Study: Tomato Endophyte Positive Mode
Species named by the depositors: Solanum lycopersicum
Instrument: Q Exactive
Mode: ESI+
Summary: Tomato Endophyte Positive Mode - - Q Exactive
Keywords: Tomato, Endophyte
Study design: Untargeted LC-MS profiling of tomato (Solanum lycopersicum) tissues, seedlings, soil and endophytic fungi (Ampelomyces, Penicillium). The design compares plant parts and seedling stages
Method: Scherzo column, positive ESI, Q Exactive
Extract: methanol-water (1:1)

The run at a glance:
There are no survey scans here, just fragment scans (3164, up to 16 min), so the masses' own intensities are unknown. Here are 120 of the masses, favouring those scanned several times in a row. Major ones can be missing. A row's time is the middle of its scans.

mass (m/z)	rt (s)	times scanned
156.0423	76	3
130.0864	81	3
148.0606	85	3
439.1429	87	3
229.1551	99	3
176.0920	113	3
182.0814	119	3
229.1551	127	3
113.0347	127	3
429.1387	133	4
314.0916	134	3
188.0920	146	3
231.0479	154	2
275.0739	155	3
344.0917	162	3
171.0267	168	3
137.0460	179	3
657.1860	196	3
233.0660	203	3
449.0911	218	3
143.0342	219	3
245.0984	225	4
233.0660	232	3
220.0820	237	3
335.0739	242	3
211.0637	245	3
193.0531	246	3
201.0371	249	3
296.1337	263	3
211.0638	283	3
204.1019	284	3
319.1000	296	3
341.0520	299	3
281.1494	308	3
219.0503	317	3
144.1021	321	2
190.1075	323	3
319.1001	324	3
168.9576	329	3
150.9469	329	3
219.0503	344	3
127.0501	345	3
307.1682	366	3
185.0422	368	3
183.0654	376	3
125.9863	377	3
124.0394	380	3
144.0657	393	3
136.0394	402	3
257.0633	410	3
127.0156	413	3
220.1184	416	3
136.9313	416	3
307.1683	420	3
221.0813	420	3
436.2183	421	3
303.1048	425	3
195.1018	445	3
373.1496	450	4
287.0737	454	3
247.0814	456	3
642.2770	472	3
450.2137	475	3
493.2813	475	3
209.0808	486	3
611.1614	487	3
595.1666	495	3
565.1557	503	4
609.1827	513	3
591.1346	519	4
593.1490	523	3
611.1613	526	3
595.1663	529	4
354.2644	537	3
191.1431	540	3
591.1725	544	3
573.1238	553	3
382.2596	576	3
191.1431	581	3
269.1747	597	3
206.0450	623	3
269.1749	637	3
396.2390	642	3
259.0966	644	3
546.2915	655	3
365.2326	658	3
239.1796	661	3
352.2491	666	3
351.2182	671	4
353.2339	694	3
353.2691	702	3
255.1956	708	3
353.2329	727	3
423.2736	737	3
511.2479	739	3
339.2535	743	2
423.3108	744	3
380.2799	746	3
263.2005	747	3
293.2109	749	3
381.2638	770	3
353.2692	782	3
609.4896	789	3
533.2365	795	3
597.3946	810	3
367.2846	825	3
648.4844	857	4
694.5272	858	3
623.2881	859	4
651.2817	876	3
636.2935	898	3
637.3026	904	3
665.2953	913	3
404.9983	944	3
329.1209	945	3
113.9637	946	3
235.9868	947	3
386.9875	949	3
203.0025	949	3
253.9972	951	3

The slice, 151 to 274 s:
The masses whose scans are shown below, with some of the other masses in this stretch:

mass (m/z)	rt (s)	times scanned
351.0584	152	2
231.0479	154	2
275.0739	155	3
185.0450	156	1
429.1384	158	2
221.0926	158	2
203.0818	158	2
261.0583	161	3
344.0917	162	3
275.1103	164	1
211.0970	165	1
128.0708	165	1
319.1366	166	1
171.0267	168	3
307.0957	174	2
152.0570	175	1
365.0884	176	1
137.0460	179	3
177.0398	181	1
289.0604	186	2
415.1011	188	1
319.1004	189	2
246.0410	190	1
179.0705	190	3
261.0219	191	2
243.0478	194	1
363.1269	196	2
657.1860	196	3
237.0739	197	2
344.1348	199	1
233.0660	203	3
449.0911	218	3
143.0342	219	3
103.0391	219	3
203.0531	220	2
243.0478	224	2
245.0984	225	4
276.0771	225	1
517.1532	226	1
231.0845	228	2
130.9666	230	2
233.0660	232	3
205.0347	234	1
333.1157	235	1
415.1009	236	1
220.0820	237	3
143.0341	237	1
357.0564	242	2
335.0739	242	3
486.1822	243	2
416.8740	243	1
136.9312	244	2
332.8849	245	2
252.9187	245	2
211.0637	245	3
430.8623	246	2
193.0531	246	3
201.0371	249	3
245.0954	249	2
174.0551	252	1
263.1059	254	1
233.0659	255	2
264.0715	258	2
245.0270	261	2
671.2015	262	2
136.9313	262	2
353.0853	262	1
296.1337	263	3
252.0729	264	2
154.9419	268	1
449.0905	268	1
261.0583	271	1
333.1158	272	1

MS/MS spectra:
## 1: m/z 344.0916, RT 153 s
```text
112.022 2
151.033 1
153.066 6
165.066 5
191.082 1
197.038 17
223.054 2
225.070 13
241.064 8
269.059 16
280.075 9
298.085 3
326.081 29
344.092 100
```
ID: Ion C13H18N3O6S+, likely [M+H]+ of C13H17N3O6S; structure open. Confidence 0.72.
Fragment ions: m/z 344.092 C13H18N3O6S+ precursor; m/z 326.081 C13H16N3O5S+ loss of H2O; m/z 298.085 C12H16N3O4S+ loss of CH2O2; m/z 280.075 C12H14N3O3S+ loss of CH2O2 + H2O; m/z 269.059 C11H13N2O4S+ loss of C2H5NO2; m/z 241.064 C10H13N2O3S+; m/z 225.070 C10H13N2O2S+; m/z 223.054 C10H11N2O2S+; m/z 197.038 C8H9N2O2S+; m/z 191.082 C10H11N2O2+; m/z 165.066 C8H9N2O2+; m/z 153.066 C7H9N2O2+; m/z 151.033 C7H7N2S+; m/z 112.022 C5H6NS+

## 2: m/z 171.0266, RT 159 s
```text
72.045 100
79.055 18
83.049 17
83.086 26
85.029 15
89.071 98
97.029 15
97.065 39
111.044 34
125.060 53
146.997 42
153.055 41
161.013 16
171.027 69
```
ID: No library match. No confident formula. Small ions: 85.029 C4H5O2+.

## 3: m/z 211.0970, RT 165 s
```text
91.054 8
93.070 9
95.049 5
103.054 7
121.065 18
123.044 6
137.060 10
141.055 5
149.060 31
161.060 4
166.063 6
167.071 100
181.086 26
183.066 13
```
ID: Composition C11H15O4+; not identified further. This scan alone may not settle the call. Confidence 0.95.
Fragment ions: m/z 183.066 C9H11O4+ loss of C2H4; m/z 181.086 C10H13O3+ loss of CH2O; m/z 167.071 C9H11O3+ loss of C2H4O; m/z 161.060 C10H9O2+; m/z 149.060 C9H9O2+ loss of C2H6O2; m/z 141.055 C7H9O3+ loss of C4H6O; m/z 137.060 C8H9O2+ loss of C3H6O2; m/z 123.044 C7H7O2+ loss of C4H8O2; m/z 121.065 C8H9O+ loss of C3H6O3; m/z 103.054 C8H7+; m/z 95.049 C6H7O+; m/z 93.070 C7H9+; m/z 91.054 C7H7+

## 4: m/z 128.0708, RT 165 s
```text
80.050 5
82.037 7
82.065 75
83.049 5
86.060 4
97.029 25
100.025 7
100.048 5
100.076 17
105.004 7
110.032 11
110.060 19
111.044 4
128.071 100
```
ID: Composition C6H10NO2+; not identified further. Confidence 0.97.
Fragment ions: m/z 128.071 C6H10NO2+ precursor; m/z 111.044 C6H7O2+ loss of NH3; m/z 110.060 C6H8NO+ loss of H2O; m/z 100.076 C5H10NO+ loss of CO; m/z 97.029 C5H5O2+ loss of CH5N; m/z 86.060 C4H8NO+ loss of C2H2O; m/z 83.049 C5H7O+ loss of CH3NO; m/z 82.065 C5H8N+ loss of CH2O2; m/z 80.050 C5H6N+ loss of CH4O2

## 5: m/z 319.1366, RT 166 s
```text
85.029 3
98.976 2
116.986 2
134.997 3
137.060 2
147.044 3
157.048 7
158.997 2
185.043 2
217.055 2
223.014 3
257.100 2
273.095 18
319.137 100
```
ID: Ion C12H24NaO8+, likely [M+Na]+ of C12H24O8; structure open. Confidence 0.90.
Fragment ions: m/z 319.137 C12H24NaO8+ precursor; m/z 273.095 C10H18NaO7+ loss of C2H6O; m/z 257.100 C10H18NaO6+ loss of C2H6O2; m/z 185.043 C6H10NaO5+; m/z 157.048 C5H10NaO4+; m/z 147.044 C9H7O2+; m/z 137.060 C8H9O2+; m/z 85.029 C4H5O2+

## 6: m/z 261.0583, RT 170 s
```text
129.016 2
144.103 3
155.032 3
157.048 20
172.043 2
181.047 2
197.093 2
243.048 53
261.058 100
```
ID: Ion C8H14NaO8+, likely [M+Na]+ of C8H14O8; structure open. Confidence 0.98.
Fragment ions: m/z 261.058 C8H14NaO8+ precursor; m/z 243.048 C8H12NaO7+ loss of H2O; m/z 157.048 C5H10NaO4+; m/z 155.032 C5H8NaO4+; m/z 129.016 C3H6NaO4+
Ranked candidates for C8H14O8 [M+Na]+: 3-Deoxy-manno-oct-2-ulosonic acid, O=C(O)C1(O)CC(O)C(O)C(C(O)CO)O1, p=0.29; O=C(O)C1(O)CC(O)C(C(O)C(O)CO)O1, p=0.04; CC(O)C(O)C(O)C(O)C(O)C(=O)C(=O)O (in silico), p=0.03; none of these, p=0.64

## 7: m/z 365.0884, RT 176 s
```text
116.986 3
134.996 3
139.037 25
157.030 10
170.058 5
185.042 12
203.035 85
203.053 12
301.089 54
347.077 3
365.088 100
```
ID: Ion C12H22NaO9S+, likely [M+Na]+ of C12H22O9S; structure open. Confidence 0.97. Likely class: Fatty Acyls.
Fragment ions: m/z 365.088 C12H22NaO9S+ precursor; m/z 301.089 C11H18NaO8+ loss of CH4OS; m/z 203.053 C6H12NaO6+; m/z 203.035 C6H12NaO4S+; m/z 157.030 C5H10NaO2S+; m/z 139.037 C5H8NaO3+
Ranked candidates for C12H22O9S [M+Na]+: C[S+]([O-])CCCC(OC1OC(CO)C(O)C(O)C1O)C(=O)O (in silico), p=0.11; none of these, p=0.89

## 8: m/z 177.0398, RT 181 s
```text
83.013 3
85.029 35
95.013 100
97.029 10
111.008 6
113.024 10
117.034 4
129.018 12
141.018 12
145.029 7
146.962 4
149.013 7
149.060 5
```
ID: C6H8O6, [M+H]+: Ascorbic acid or an isomer (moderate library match). O=C1OC(C(O)CO)C(O)=C1O The isomer OCC(O)c1oc(O)c(O)c1O fits about as well. Belongs to Organoheterocyclic compounds > Dihydrofurans.
Fragment ions: m/z 141.018 C6H5O4+ loss of 2 H2O; m/z 129.018 C5H5O4+ loss of CH4O2; m/z 113.024 C5H5O3+ loss of CH2O2 + H2O; m/z 111.008 C5H3O3+; m/z 97.029 C5H5O2+ loss of CH4O4; m/z 95.013 C5H3O2+; m/z 85.029 C4H5O2+ loss of C2H4O4; m/z 83.013 C4H3O2+ loss of C2H6O4

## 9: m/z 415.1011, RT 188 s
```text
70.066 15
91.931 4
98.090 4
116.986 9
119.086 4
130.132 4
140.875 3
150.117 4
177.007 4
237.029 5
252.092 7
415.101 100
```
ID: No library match. No confident formula. Small ions: 119.086 C9H11+, 70.066 C4H8N+.

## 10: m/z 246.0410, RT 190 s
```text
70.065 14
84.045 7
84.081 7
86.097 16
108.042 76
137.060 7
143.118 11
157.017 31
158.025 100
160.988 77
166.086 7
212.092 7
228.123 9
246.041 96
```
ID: Ion C7H13NNaO5S+, likely [M+Na]+ of C7H13NO5S; structure open. Confidence 0.99.
Fragment ions: m/z 246.041 C7H13NNaO5S+ precursor; m/z 160.988 C3H6NaO4S+ loss of C4H7NO; m/z 158.025 C4H9NNaO2S+ loss of C3H4O3; m/z 157.017 C3H9O5S+ loss of C4H4NNa; m/z 108.042 C4H7NNaO+; m/z 86.097 C5H12N+; m/z 84.081 C5H10N+; m/z 84.045 C4H6NO+; m/z 70.065 C4H8N+

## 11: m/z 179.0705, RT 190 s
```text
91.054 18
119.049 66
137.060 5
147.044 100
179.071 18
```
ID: Composition C10H11O3+; not identified further. Confidence 1.00.
Fragment ions: m/z 179.071 C10H11O3+ precursor; m/z 147.044 C9H7O2+ loss of CH4O; m/z 137.060 C8H9O2+ loss of C2H2O; m/z 119.049 C8H7O+ loss of C2H4O2; m/z 91.054 C7H7+ loss of C3H4O3

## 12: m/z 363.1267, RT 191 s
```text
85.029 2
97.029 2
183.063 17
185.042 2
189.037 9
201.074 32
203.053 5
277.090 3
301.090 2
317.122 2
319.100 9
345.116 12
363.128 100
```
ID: Ion C13H24NaO10+, likely [M+Na]+ of C13H24O10; structure open. Confidence 0.98.
Fragment ions: m/z 363.128 C13H24NaO10+ precursor; m/z 345.116 C13H22NaO9+ loss of H2O; m/z 319.100 C11H20NaO9+ loss of C2H4O; m/z 317.122 C12H22NaO8+ loss of CH2O2; m/z 301.090 C11H18NaO8+ loss of C2H6O2; m/z 277.090 C9H18NaO8+ loss of C4H6O2; m/z 203.053 C6H12NaO6+; m/z 201.074 C7H14NaO5+; m/z 189.037 C5H10NaO6+; m/z 185.042 C6H10NaO5+; m/z 183.063 C7H12NaO4+; m/z 97.029 C5H5O2+; m/z 85.029 C4H5O2+

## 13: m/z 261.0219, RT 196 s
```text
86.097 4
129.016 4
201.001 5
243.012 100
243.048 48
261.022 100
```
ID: Ion C7H10NaO9+, likely [M+Na]+ of C7H10O9; structure open. Confidence 0.91.
Fragment ions: m/z 261.022 C7H10NaO9+ precursor; m/z 243.012 C7H8NaO8+ loss of H2O; m/z 201.001 C5H6NaO7+ loss of C2H4O2; m/z 129.016 C3H6NaO4+

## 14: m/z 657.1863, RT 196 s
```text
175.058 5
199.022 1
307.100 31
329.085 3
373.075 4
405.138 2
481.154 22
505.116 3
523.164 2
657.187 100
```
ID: Ion C23H38NaO20+, likely [M+Na]+ of C23H38O20; structure open. Confidence 0.94.
Fragment ions: m/z 657.187 C23H38NaO20+ precursor; m/z 523.164 C19H32NaO15+; m/z 505.116 C18H26NaO15+; m/z 481.154 C17H30NaO14+; m/z 373.075 C13H18NaO11+; m/z 329.085 C12H18NaO9+; m/z 307.100 C10H20NaO9+; m/z 175.058 C5H12NaO5+

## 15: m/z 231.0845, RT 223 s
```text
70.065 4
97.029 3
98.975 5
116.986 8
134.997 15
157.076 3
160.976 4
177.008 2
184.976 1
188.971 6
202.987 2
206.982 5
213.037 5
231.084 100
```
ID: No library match. No confident formula. Small ions: 157.076 C10H9N2+, 97.029 C5H5O2+, 70.065 C4H8N+.

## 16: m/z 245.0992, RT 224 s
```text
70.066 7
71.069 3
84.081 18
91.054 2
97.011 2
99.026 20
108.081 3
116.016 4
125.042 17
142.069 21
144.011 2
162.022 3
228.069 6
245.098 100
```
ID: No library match. No confident formula. Small ions: 91.054 C7H7+, 84.081 C5H10N+.

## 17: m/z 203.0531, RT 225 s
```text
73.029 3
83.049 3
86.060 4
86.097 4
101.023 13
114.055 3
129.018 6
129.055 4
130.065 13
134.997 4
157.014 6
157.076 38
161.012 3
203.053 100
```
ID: Tentative composition C6H12NaO6+. This scan alone may not settle the call.

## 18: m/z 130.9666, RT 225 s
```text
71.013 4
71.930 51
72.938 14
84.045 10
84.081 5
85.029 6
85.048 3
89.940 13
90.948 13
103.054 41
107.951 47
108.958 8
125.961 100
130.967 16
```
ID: Reads as inorganic or metal-containing ion. Confidence 0.80.

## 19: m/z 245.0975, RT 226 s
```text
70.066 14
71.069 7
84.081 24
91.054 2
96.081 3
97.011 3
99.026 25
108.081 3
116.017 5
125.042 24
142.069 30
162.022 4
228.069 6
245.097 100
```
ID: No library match. No confident formula. Small ions: 108.081 C7H10N+, 96.081 C6H10N+, 91.054 C7H7+, 84.081 C5H10N+, 70.066 C4H8N+.

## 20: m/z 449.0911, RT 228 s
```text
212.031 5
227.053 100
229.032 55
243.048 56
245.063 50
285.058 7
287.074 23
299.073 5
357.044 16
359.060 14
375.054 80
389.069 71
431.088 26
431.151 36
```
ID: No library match. Tentative formulas, best first: C15H22NaO14+, score 0.42; C21H21O9S+, score 0.11. Mass differences fit C2H4O2 to 389.069.

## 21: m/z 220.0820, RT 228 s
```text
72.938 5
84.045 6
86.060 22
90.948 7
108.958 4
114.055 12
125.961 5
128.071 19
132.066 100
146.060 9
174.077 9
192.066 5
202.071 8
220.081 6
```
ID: Likely 2-(1-carboxyethylamino)pentanedioic acid, CC(NC(CCC(=O)O)C(=O)O)C(=O)O (C8H13NO6, [M+H]+). Confidence 0.73. Likely class: Carboxylic acids and derivatives.
Fragment ions: m/z 220.081 C8H14NO6+ precursor; m/z 202.071 C8H12NO5+ loss of H2O; m/z 174.077 C7H12NO4+ loss of CH2O2; m/z 132.066 C5H10NO3+ loss of C3H4O3; m/z 128.071 C6H10NO2+ loss of C2H4O4; m/z 114.055 C5H8NO2+; m/z 86.060 C4H8NO+; m/z 84.045 C4H6NO+
Ranked candidates for C8H13NO6 [M+H]+: 2-(1-carboxyethylamino)pentanedioic acid, CC(NC(CCC(=O)O)C(=O)O)C(=O)O, p=0.73; 2-(1-carboxypropan-2-ylamino)butanedioic acid, CC(CC(=O)O)NC(CC(=O)O)C(=O)O, p=0.04; none of these, p=0.23

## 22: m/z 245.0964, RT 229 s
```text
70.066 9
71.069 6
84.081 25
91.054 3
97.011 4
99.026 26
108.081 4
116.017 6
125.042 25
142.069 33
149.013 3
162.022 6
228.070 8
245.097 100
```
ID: Tentative composition C10H17N2O3S+. This scan alone may not settle the call. Confidence 0.74.
Fragment ions: m/z 245.097 C10H17N2O3S+ precursor; m/z 228.070 C10H14NO3S+ loss of NH3; m/z 162.022 C5H8NO3S+ loss of C5H9N; m/z 142.069 C7H12NS+; m/z 125.042 C7H9S+; m/z 116.017 C4H6NOS+; m/z 108.081 C7H10N+; m/z 99.026 C5H7S+; m/z 97.011 C5H5S+; m/z 91.054 C7H7+; m/z 84.081 C5H10N+; m/z 70.066 C4H8N+
Ranked candidates for C10H16N2O3S [M+H]+: Cyclo(L-Pro-OMet), C[S+]([O-])CCC1NC(=O)C2CCCN2C1=O, p=0.40; none of these, p=0.60

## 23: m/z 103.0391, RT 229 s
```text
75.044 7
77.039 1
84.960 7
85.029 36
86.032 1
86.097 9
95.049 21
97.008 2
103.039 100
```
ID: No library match. No confident formula. Mass differences fit H2O to 85.029, CO to 75.044. Small ions: 85.029 C4H5O2+, 75.044 C3H7O2+.

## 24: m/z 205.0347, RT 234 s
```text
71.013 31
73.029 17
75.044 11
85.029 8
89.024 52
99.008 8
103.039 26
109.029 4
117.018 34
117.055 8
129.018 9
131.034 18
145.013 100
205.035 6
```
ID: Tentative composition C7H9O7+. Confidence 0.81.
Fragment ions: m/z 205.035 C7H9O7+ precursor; m/z 145.013 C5H5O5+ loss of C2H4O2; m/z 131.034 C5H7O4+ loss of C2H2O3; m/z 129.018 C5H5O4+ loss of C2H4O3; m/z 117.055 C5H9O3+ loss of C2O4; m/z 117.018 C4H5O4+ loss of C3H4O3; m/z 109.029 C6H5O2+ loss of CH4O5; m/z 103.039 C4H7O3+; m/z 99.008 C4H3O3+; m/z 89.024 C3H5O3+; m/z 85.029 C4H5O2+; m/z 75.044 C3H7O2+; m/z 73.029 C3H5O2+; m/z 71.013 C3H3O2+

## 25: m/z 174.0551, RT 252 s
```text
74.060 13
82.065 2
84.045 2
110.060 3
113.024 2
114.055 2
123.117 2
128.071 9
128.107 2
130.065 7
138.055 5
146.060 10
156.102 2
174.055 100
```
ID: Ion C10H8NO2+, likely [M+H]+ of C10H7NO2; structure open.

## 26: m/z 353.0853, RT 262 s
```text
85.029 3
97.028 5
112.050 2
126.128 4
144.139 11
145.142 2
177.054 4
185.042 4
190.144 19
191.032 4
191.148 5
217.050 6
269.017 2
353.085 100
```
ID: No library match. No confident formula. Mass differences fit C6H10O5 to 191.032, C6H8O6 to 177.054. Small ions: 144.139 C8H18NO+, 126.128 C8H16N+, 112.050 C4H6N3O+, 97.028 C5H5O2+, 85.029 C4H5O2+.

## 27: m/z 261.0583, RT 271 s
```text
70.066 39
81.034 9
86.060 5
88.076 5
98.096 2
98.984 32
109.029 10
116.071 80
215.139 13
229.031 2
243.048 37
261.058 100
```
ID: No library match. No confident formula. Mass differences fit H2O to 243.048. Small ions: 109.029 C6H5O2+, 86.060 C4H8NO+, 81.034 C5H5O+, 70.066 C4H8N+.

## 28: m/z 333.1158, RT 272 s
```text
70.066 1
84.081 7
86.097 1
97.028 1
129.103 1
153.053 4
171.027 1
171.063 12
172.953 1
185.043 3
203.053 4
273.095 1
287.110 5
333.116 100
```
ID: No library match. No confident formula. Mass differences fit CH2O2 to 287.110, C6H10O5 to 171.063, C6H12O6 to 153.053. Small ions: 129.103 C6H13N2O+, 97.028 C5H5O2+, 86.097 C5H12N+, 84.081 C5H10N+, 70.066 C4H8N+.

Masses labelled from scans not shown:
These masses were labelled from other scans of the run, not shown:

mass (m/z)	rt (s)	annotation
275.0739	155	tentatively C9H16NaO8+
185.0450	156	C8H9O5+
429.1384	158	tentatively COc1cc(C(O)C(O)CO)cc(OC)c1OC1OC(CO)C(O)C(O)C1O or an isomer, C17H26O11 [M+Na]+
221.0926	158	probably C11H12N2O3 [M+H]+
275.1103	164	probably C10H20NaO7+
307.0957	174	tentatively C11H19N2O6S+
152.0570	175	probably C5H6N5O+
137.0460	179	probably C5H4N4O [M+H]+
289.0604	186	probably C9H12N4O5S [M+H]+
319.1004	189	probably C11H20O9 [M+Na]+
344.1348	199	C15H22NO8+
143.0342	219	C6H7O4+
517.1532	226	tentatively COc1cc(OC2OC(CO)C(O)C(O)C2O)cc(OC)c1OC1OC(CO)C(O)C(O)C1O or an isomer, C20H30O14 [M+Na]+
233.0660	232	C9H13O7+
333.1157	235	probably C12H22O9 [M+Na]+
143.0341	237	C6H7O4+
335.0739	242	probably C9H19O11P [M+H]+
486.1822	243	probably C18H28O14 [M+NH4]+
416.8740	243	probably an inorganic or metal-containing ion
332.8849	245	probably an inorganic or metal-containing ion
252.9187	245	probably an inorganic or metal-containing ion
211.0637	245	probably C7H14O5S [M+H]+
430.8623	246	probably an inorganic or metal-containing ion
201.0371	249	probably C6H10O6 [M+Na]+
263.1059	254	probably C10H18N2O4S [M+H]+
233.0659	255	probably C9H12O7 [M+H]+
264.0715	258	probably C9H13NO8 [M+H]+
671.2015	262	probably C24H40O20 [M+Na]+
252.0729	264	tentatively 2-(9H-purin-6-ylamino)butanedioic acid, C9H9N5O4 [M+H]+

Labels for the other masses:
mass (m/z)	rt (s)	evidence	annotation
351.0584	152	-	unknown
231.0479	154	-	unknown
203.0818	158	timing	probably [M+H-H2O]+ of the molecule that gives 221.0926 (C11H12N2O3)
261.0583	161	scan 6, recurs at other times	probably C8H14O8 [M+Na]+ (perhaps background, or a peak's tail)
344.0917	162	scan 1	probably C13H17N3O6S [M+H]+
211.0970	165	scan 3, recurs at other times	probably C11H15O4+ (perhaps background, or a peak's tail)
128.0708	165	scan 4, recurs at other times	C6H10NO2+ (perhaps background, or a peak's tail)
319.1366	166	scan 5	probably C12H24O8 [M+Na]+
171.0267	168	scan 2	unknown
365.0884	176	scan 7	probably C12H22O9S [M+Na]+
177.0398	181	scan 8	tentatively Ascorbic acid or an isomer, C6H8O6 [M+H]+
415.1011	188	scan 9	unknown
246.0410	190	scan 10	probably C7H13NO5S [M+Na]+
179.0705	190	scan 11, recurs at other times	C10H11O3+ (perhaps background, or a peak's tail)
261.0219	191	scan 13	probably C7H10O9 [M+Na]+
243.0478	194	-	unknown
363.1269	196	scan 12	probably C13H24O10 [M+Na]+
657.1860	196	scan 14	probably C23H38O20 [M+Na]+
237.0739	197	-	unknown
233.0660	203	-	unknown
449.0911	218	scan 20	unknown
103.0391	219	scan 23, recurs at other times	unknown (perhaps background, or a peak's tail)
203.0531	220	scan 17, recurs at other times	tentatively C6H12NaO6+ (perhaps background, or a peak's tail)
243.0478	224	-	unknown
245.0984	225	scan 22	tentatively C10H17N2O3S+
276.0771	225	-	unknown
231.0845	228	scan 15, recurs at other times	unknown (perhaps background, or a peak's tail)
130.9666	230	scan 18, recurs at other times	probably an inorganic or metal-containing ion (perhaps background, or a peak's tail)
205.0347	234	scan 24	tentatively C7H9O7+
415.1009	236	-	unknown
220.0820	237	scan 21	likely 2-(1-carboxyethylamino)pentanedioic acid, C8H13NO6 [M+H]+
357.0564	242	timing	probably [M+Na]+ of the molecule that gives 335.0739 (C9H19O11P)
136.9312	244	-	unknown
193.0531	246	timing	probably [M+H-H2O]+ of the molecule that gives 211.0637 (C7H14O5S)
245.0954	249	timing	probably [M+H-H2O]+ of the molecule that gives 263.1059 (C10H18N2O4S)
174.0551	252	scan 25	probably C10H7NO2 [M+H]+
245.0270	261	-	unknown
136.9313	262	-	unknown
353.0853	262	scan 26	unknown
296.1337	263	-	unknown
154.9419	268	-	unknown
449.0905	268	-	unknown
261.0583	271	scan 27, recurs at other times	unknown (perhaps background, or a peak's tail)
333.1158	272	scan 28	unknown

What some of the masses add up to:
- At 158 s, 2 masses probably come from one molecule, C11H12N2O3: 221.0926 [M+H]+ and 203.0818 [M+H-H2O]+.
- At 242 s, 2 masses probably come from one molecule, C9H19O11P: 335.0739 [M+H]+ and 357.0564 [M+Na]+.
- At 245 s, 2 masses probably come from one molecule, C7H14O5S: 211.0637 [M+H]+ and 193.0531 [M+H-H2O]+.
- At 254 s, 2 masses probably come from one molecule, C10H18N2O4S: 263.1059 [M+H]+ and 245.0954 [M+H-H2O]+.